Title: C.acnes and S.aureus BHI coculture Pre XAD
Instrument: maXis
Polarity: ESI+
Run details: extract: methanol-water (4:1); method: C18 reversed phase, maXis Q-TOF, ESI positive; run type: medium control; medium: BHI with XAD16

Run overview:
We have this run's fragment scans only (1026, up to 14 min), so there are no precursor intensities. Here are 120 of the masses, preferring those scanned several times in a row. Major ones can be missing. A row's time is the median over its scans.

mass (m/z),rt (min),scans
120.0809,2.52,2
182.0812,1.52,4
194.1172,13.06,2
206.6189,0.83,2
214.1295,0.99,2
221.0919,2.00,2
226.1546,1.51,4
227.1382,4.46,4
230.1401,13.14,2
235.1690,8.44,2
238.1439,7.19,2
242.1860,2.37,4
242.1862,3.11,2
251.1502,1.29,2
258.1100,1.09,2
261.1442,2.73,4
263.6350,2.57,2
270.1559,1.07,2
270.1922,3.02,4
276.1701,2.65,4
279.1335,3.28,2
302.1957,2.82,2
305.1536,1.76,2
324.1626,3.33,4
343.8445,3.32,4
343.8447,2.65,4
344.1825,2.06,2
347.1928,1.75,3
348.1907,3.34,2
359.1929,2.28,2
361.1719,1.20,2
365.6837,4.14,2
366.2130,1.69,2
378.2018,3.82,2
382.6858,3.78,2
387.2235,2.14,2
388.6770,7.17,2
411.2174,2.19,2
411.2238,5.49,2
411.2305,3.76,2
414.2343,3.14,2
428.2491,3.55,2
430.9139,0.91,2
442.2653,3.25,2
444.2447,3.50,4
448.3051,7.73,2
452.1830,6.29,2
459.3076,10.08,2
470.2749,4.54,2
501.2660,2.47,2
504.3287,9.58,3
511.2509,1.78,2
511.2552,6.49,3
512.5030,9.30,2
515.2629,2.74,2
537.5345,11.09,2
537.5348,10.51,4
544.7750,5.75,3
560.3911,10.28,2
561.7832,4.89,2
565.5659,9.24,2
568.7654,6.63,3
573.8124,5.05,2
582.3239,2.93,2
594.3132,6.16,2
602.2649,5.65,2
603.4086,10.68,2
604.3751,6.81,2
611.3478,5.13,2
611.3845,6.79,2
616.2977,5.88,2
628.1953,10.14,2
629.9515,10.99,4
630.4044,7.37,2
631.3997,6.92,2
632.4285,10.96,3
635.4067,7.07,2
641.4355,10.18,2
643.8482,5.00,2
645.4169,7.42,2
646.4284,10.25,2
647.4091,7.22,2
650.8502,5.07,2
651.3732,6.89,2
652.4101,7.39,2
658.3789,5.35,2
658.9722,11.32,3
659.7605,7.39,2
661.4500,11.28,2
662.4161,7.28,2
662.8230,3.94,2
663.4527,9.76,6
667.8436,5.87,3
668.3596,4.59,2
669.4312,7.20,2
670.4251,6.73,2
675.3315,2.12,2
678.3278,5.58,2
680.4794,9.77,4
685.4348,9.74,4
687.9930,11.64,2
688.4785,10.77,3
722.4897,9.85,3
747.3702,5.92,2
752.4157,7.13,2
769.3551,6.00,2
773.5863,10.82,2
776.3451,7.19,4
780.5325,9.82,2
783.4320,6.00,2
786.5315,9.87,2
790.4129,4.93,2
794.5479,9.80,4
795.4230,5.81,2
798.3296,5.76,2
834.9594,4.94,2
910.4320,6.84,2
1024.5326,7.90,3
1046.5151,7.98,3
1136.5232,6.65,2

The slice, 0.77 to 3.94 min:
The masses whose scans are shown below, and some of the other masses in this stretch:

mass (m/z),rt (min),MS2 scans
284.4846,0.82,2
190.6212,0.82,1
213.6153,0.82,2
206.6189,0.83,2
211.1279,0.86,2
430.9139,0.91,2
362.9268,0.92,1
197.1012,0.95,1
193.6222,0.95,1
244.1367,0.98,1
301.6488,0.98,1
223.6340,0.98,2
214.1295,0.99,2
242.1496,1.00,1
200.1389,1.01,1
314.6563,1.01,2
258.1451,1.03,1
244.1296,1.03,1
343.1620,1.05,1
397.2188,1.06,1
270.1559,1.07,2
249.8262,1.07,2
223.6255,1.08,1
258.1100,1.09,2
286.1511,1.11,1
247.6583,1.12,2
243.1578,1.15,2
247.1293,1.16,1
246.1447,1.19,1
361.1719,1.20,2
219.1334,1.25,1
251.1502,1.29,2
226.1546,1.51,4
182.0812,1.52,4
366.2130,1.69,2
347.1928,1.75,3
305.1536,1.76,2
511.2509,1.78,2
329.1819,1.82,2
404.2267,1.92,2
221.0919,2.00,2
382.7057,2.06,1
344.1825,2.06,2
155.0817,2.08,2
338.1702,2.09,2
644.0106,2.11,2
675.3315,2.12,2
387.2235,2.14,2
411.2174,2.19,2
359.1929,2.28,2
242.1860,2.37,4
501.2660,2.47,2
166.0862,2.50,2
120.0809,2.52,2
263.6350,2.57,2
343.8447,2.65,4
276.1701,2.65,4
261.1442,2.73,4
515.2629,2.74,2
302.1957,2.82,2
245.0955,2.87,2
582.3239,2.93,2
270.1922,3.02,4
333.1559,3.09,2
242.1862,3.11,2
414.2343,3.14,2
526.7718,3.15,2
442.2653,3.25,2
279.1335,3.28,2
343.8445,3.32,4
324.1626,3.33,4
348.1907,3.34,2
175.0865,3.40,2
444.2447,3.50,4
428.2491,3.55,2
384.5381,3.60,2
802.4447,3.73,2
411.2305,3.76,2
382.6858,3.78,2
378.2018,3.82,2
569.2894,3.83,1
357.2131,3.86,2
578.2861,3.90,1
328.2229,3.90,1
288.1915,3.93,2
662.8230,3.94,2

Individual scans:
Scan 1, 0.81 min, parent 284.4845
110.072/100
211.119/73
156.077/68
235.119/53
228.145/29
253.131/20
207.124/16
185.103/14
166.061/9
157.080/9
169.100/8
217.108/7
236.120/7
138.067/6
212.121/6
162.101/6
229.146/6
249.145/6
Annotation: Unknown.

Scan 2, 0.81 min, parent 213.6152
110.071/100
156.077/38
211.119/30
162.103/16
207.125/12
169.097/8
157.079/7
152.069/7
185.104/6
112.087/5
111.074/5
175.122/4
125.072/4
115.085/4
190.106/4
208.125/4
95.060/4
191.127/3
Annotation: Unknown.

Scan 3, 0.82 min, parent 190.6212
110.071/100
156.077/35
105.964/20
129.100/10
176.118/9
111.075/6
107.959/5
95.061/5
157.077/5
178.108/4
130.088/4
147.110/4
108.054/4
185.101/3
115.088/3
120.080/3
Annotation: Unknown.

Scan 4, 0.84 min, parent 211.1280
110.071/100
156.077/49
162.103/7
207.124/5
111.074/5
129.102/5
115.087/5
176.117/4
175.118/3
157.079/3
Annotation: No confident match or formula.

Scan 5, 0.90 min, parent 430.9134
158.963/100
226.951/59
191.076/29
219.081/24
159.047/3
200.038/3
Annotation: Likely salt cluster ion. Estimated probability 0.95.

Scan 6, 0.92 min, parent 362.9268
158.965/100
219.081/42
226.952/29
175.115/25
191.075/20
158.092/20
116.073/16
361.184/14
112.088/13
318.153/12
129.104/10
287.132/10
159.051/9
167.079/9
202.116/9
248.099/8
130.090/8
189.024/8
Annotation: Likely salt cluster ion. A better scan would help confirm this. Estimated probability 0.94.

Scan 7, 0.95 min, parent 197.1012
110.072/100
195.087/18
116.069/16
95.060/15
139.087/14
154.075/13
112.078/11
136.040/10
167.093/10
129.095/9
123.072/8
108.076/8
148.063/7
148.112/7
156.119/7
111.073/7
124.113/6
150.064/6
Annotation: By mass alone: 95.060 C5H7N2+.

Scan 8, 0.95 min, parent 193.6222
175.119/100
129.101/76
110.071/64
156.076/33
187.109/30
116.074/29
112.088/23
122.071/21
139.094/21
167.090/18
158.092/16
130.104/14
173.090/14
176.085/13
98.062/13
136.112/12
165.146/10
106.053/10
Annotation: No confident match or formula.

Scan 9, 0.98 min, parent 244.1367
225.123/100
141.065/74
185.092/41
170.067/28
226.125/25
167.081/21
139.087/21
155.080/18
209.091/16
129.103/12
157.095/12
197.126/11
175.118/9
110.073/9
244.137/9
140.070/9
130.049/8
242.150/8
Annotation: No confident match or formula.

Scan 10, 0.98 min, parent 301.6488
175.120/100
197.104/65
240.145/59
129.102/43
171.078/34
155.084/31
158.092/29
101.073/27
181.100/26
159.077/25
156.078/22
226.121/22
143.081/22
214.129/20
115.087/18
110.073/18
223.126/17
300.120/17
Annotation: No annotation.

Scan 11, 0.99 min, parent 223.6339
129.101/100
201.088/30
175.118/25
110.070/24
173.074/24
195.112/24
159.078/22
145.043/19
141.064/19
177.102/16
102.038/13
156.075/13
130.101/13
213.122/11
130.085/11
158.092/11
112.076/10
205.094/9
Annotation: No annotation.

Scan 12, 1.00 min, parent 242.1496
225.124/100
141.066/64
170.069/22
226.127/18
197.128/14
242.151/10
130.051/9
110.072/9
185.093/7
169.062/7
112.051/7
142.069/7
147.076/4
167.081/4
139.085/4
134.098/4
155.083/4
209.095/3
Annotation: Tentative composition C11H20N3O3+. The call may need more than this one scan.

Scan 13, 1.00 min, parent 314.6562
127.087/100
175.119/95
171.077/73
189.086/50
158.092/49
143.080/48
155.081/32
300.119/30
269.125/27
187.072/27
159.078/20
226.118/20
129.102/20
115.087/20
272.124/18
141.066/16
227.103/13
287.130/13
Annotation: Unknown.

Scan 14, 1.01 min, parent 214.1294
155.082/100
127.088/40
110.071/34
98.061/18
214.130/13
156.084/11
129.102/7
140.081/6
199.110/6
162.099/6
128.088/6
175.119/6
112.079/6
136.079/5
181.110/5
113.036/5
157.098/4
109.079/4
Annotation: Ion C8H16N5O2+, likely [M+H]+ of C8H15N5O2; structure open. A better scan would help confirm this. Estimated probability 0.75.
Annotated peaks:
- 98.061 C5H8NO+
- 110.071 C5H8N3+
- 129.102 C6H13N2O+ loss of C2H3N3O
- 140.081 C6H10N3O+ loss of C2H6N2O
- 155.082 C7H11N2O2+ loss of CH5N3
- 175.119 C6H15N4O2+ loss of C2HN
- 214.130 C8H16N5O2+ precursor
Chance of each structure for C8H15N5O2 [M+H]+:
- 10% 2-[3-[(2S)-3,6-dioxopiperazin-2-yl]propyl]guanidine, NC(N)=NCCCC1NC(=O)CNC1=O
- 90% none of these

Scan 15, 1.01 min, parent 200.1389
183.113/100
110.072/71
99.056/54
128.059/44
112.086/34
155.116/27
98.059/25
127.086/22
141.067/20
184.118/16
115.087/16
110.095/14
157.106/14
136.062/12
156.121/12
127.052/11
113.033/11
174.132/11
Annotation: Tentative composition C9H18N3O2+.

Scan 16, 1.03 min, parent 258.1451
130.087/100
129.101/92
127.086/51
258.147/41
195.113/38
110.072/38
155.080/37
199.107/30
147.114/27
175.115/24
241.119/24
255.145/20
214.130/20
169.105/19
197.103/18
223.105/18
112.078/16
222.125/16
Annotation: Mass differences fit NH3 to 241.119, 2 H2O to 222.125. By mass alone: 127.086 C6H11N2O+.

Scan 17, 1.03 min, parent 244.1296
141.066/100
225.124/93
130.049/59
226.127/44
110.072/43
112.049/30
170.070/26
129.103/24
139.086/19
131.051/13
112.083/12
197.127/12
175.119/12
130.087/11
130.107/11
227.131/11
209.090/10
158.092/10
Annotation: Tentative composition C10H18N3O4+.

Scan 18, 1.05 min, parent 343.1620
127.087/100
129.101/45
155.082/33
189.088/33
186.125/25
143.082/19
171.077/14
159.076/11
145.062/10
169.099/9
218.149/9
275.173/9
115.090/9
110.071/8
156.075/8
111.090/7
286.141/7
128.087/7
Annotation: By mass alone: 159.076 C6H11N2O3+, 127.087 C6H11N2O+, 110.071 C5H8N3+.

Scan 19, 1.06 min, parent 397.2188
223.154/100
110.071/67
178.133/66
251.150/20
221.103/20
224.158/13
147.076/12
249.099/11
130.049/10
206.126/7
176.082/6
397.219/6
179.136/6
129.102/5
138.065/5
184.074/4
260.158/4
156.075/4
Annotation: Tentatively CC(C)CC(NC(=O)C(N)Cc1cnc[nH]1)C(=O)NC(CCC(N)=O)C(=O)O or a related isomer (C17H28N6O5, [M+H]+). Estimated probability 0.52.
Annotated peaks:
- 110.071 C5H8N3+
- 129.102 C6H13N2O+
- 130.049 C5H8NO3+
- 138.065 C6H8N3O+
- 147.076 C5H11N2O3+
- 176.082 C9H10N3O+
- 178.133 C10H16N3+
- 221.103 C10H13N4O2+
- 249.099 C13H15NO4+•
- 251.150 C12H19N4O2+
- 397.219 C17H29N6O5+ precursor
Chance of each structure for C17H28N6O5 [M+H]+:
- 10% CC(C)CC(NC(=O)C(N)Cc1cnc[nH]1)C(=O)NC(CCC(N)=O)C(=O)O
- 4% CCC(C)C(NC(=O)C(N)Cc1cnc[nH]1)C(=O)NC(CCC(N)=O)C(=O)O
- 86% none of these

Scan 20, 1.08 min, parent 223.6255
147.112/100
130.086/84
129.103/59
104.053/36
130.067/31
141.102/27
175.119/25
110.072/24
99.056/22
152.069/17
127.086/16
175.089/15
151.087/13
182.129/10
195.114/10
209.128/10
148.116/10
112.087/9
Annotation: No annotation.

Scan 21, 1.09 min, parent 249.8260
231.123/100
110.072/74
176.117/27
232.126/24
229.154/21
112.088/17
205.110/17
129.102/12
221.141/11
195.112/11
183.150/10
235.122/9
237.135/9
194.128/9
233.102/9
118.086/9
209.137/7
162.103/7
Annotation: Unassigned.

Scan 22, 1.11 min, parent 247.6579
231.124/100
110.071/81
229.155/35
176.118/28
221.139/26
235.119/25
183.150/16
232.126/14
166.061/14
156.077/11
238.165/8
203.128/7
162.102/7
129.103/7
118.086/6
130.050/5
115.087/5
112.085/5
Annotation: No annotation.

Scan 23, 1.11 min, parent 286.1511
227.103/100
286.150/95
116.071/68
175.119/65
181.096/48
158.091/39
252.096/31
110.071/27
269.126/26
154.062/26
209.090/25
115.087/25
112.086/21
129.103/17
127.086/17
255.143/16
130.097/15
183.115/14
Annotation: Ion C11H20N5O4+, likely [M+H]+ of C11H19N5O4; structure open. Estimated probability 0.84. Likely class: Carboxylic acids and derivatives.
Annotated peaks:
- 110.071 C5H8N3+
- 112.086 C5H10N3+
- 115.087 C5H11N2O+
- 116.071 C5H10NO2+
- 127.086 C6H11N2O+
- 130.097 C5H12N3O+
- 154.062 C8H10O3+•
- 158.091 C6H12N3O2+
- 175.119 C6H15N4O2+
- 181.096 C7H11N5O+•
- 209.090 C8H11N5O2+•
- 227.103 C10H15N2O4+ loss of CH5N3
- 286.150 C11H20N5O4+ precursor
Chance of each structure for C11H19N5O4 [M+H]+:
- 20% NC(N)=NCCCC(NC(=O)C1CCC(=O)N1)C(=O)O
- 80% none of these

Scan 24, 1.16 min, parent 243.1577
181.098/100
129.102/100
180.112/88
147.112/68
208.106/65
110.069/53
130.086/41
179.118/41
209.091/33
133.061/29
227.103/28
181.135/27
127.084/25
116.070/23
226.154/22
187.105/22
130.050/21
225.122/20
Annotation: Unknown.

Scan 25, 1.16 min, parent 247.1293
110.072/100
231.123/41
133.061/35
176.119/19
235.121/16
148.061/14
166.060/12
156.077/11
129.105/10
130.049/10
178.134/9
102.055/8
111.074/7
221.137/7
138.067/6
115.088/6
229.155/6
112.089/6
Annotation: By mass alone: 130.049 C5H8NO3+, 102.055 C4H8NO2+.

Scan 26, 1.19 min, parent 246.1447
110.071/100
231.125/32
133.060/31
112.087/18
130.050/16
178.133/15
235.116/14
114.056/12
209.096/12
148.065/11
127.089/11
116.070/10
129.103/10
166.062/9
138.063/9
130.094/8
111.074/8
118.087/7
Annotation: Ion C10H20N3O4+, likely [M+H]+ of C10H19N3O4; structure open. A better scan would help confirm this. Estimated probability 0.86.
Annotated peaks:
- 110.071 C5H8N3+
- 112.087 C5H10N3+
- 116.070 C5H10NO2+
- 130.050 C5H8NO3+
- 133.060 C4H9N2O3+
- 166.062 C7H8N3O2+

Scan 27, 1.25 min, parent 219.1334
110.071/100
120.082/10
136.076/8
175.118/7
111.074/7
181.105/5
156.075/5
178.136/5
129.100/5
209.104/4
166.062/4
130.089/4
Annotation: Tentative composition C9H19N2O4+. Possibly formed in the source.

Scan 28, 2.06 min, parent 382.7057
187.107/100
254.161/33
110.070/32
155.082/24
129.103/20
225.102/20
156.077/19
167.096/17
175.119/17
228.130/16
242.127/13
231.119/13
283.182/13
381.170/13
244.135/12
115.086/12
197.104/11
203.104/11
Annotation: By mass alone: 156.077 C6H10N3O2+, 115.086 C5H11N2O+.

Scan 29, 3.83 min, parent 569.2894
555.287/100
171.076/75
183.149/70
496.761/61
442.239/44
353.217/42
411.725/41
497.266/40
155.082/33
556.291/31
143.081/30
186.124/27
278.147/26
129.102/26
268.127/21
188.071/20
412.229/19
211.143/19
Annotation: By mass alone: 171.076 C7H11N2O3+, 155.082 C7H11N2O2+, 143.081 C6H11N2O2+, 129.102 C6H13N2O+.

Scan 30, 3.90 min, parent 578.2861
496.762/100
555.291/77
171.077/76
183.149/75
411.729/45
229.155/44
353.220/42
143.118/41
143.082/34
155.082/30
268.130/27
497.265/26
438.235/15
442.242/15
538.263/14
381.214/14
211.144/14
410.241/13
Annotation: Ion C24H44N5O9S+, likely [M+H]+ of C24H43N5O9S; structure open. A better scan would help confirm this. Estimated probability 0.77.
Annotated peaks:
- 143.082 C6H11N2O2+
- 143.118 C7H15N2O+
- 155.082 C7H11N2O2+
- 171.077 C7H11N2O3+
- 183.149 C10H19N2O+
- 211.144 C11H19N2O2+
- 268.130 C14H20O5+•
- 353.220 C19H31NO5+•
- 381.214 C20H31NO6+•
- 410.241 C21H34N2O6+•
- 438.235 C22H34N2O7+•
- 442.242 C22H36NO8+

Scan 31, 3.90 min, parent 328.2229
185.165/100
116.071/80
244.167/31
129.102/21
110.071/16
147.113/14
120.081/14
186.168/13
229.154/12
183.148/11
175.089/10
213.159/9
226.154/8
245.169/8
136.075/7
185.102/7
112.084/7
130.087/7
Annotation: Ion C16H30N3O4+, likely [M+H]+ of C16H29N3O4; structure open. Estimated probability 0.95. Likely class: Carboxylic acids and derivatives.
Annotated peaks:
- 110.071 C5H8N3+
- 116.071 C5H10NO2+
- 120.081 C8H10N+
- 129.102 C6H13N2O+
- 130.087 C6H12NO2+
- 136.075 C8H10NO+
- 147.113 C6H15N2O2+
- 183.148 C10H19N2O+
- 185.165 C10H21N2O+
- 213.159 C11H21N2O2+
- 226.154 C11H20N3O2+
- 229.154 C11H21N2O3+ loss of C5H9NO
Chance of each structure for C16H29N3O4 [M+H]+:
- 11% Val-Leu-Pro, CC(C)CC(NC(=O)C(N)C(C)C)C(=O)N1CCCC1C(=O)O
- 10% Val-Ile-Pro, CCC(C)C(NC(=O)C(N)C(C)C)C(=O)N1CCCC1C(=O)O
- 5% Ile-Val-Pro, CCC(C)C(N)C(=O)NC(C(=O)N1CCCC1C(=O)O)C(C)C
- 74% none of these

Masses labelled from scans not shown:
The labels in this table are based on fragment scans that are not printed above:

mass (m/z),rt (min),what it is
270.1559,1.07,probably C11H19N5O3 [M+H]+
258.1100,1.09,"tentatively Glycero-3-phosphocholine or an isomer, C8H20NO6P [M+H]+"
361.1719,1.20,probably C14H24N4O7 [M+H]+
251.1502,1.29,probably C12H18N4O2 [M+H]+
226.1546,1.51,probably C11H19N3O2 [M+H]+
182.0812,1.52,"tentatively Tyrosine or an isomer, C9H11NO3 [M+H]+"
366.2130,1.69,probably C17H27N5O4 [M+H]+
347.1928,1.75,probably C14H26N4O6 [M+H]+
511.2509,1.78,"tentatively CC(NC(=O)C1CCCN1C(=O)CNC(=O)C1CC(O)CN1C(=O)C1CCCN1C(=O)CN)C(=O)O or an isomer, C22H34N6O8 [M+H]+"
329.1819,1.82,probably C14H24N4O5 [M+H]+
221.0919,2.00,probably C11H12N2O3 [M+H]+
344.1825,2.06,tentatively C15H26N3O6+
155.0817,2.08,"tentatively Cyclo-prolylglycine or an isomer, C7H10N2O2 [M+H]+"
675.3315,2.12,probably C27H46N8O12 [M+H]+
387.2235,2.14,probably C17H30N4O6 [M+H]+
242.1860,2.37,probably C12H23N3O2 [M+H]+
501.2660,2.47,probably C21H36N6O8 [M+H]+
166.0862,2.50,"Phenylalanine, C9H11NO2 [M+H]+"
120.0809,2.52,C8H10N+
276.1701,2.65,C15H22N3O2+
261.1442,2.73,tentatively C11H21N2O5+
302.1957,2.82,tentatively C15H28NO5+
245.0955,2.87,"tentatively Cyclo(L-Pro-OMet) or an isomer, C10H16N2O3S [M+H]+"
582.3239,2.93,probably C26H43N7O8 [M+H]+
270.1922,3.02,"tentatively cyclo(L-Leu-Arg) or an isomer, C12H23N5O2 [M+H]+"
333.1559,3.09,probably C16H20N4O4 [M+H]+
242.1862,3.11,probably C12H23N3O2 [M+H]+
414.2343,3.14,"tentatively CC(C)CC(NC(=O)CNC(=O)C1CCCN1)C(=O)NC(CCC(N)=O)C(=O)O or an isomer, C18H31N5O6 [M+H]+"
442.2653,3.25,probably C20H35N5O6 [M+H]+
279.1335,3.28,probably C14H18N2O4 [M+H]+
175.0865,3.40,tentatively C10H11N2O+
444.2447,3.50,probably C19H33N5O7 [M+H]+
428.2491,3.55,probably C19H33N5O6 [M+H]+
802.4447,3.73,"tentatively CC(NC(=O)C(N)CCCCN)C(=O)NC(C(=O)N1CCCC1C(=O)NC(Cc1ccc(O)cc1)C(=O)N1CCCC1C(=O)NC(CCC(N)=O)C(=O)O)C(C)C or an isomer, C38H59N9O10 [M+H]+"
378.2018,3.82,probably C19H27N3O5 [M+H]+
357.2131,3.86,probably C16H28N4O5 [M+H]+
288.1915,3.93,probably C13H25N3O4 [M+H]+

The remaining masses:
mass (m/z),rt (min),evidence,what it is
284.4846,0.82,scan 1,unlabelled
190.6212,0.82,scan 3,unlabelled
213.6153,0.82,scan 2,unlabelled
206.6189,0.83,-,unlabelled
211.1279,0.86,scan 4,unlabelled
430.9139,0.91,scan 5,probably a salt cluster ion
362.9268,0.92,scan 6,probably a salt cluster ion
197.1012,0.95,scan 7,unlabelled
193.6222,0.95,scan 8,unlabelled
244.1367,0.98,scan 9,unlabelled
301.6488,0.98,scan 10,unlabelled
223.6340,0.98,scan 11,unlabelled
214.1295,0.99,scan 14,probably C8H15N5O2 [M+H]+
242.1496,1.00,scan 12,tentatively C11H20N3O3+
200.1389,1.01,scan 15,tentatively C9H18N3O2+
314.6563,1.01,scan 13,unlabelled
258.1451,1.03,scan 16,unlabelled
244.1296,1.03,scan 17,tentatively C10H18N3O4+
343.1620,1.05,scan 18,unlabelled
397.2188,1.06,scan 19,"tentatively CC(C)CC(NC(=O)C(N)Cc1cnc[nH]1)C(=O)NC(CCC(N)=O)C(=O)O or an isomer, C17H28N6O5 [M+H]+"
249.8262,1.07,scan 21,unlabelled
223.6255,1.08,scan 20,unlabelled
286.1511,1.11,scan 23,probably C11H19N5O4 [M+H]+
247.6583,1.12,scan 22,unlabelled
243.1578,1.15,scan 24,unlabelled
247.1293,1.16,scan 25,unlabelled
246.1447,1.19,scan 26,probably C10H19N3O4 [M+H]+
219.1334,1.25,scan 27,tentatively C9H19N2O4+
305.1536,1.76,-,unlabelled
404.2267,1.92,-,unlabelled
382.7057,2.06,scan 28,unlabelled
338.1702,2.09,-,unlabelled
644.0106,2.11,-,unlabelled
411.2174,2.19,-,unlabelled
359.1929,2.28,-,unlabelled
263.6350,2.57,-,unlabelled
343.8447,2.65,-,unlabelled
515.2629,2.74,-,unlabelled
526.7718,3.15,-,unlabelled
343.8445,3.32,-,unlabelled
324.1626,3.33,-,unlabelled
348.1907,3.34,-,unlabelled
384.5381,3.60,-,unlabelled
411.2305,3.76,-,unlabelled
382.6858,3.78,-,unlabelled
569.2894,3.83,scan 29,unlabelled
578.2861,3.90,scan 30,probably C24H43N5O9S [M+H]+
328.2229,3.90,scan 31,probably C16H29N3O4 [M+H]+
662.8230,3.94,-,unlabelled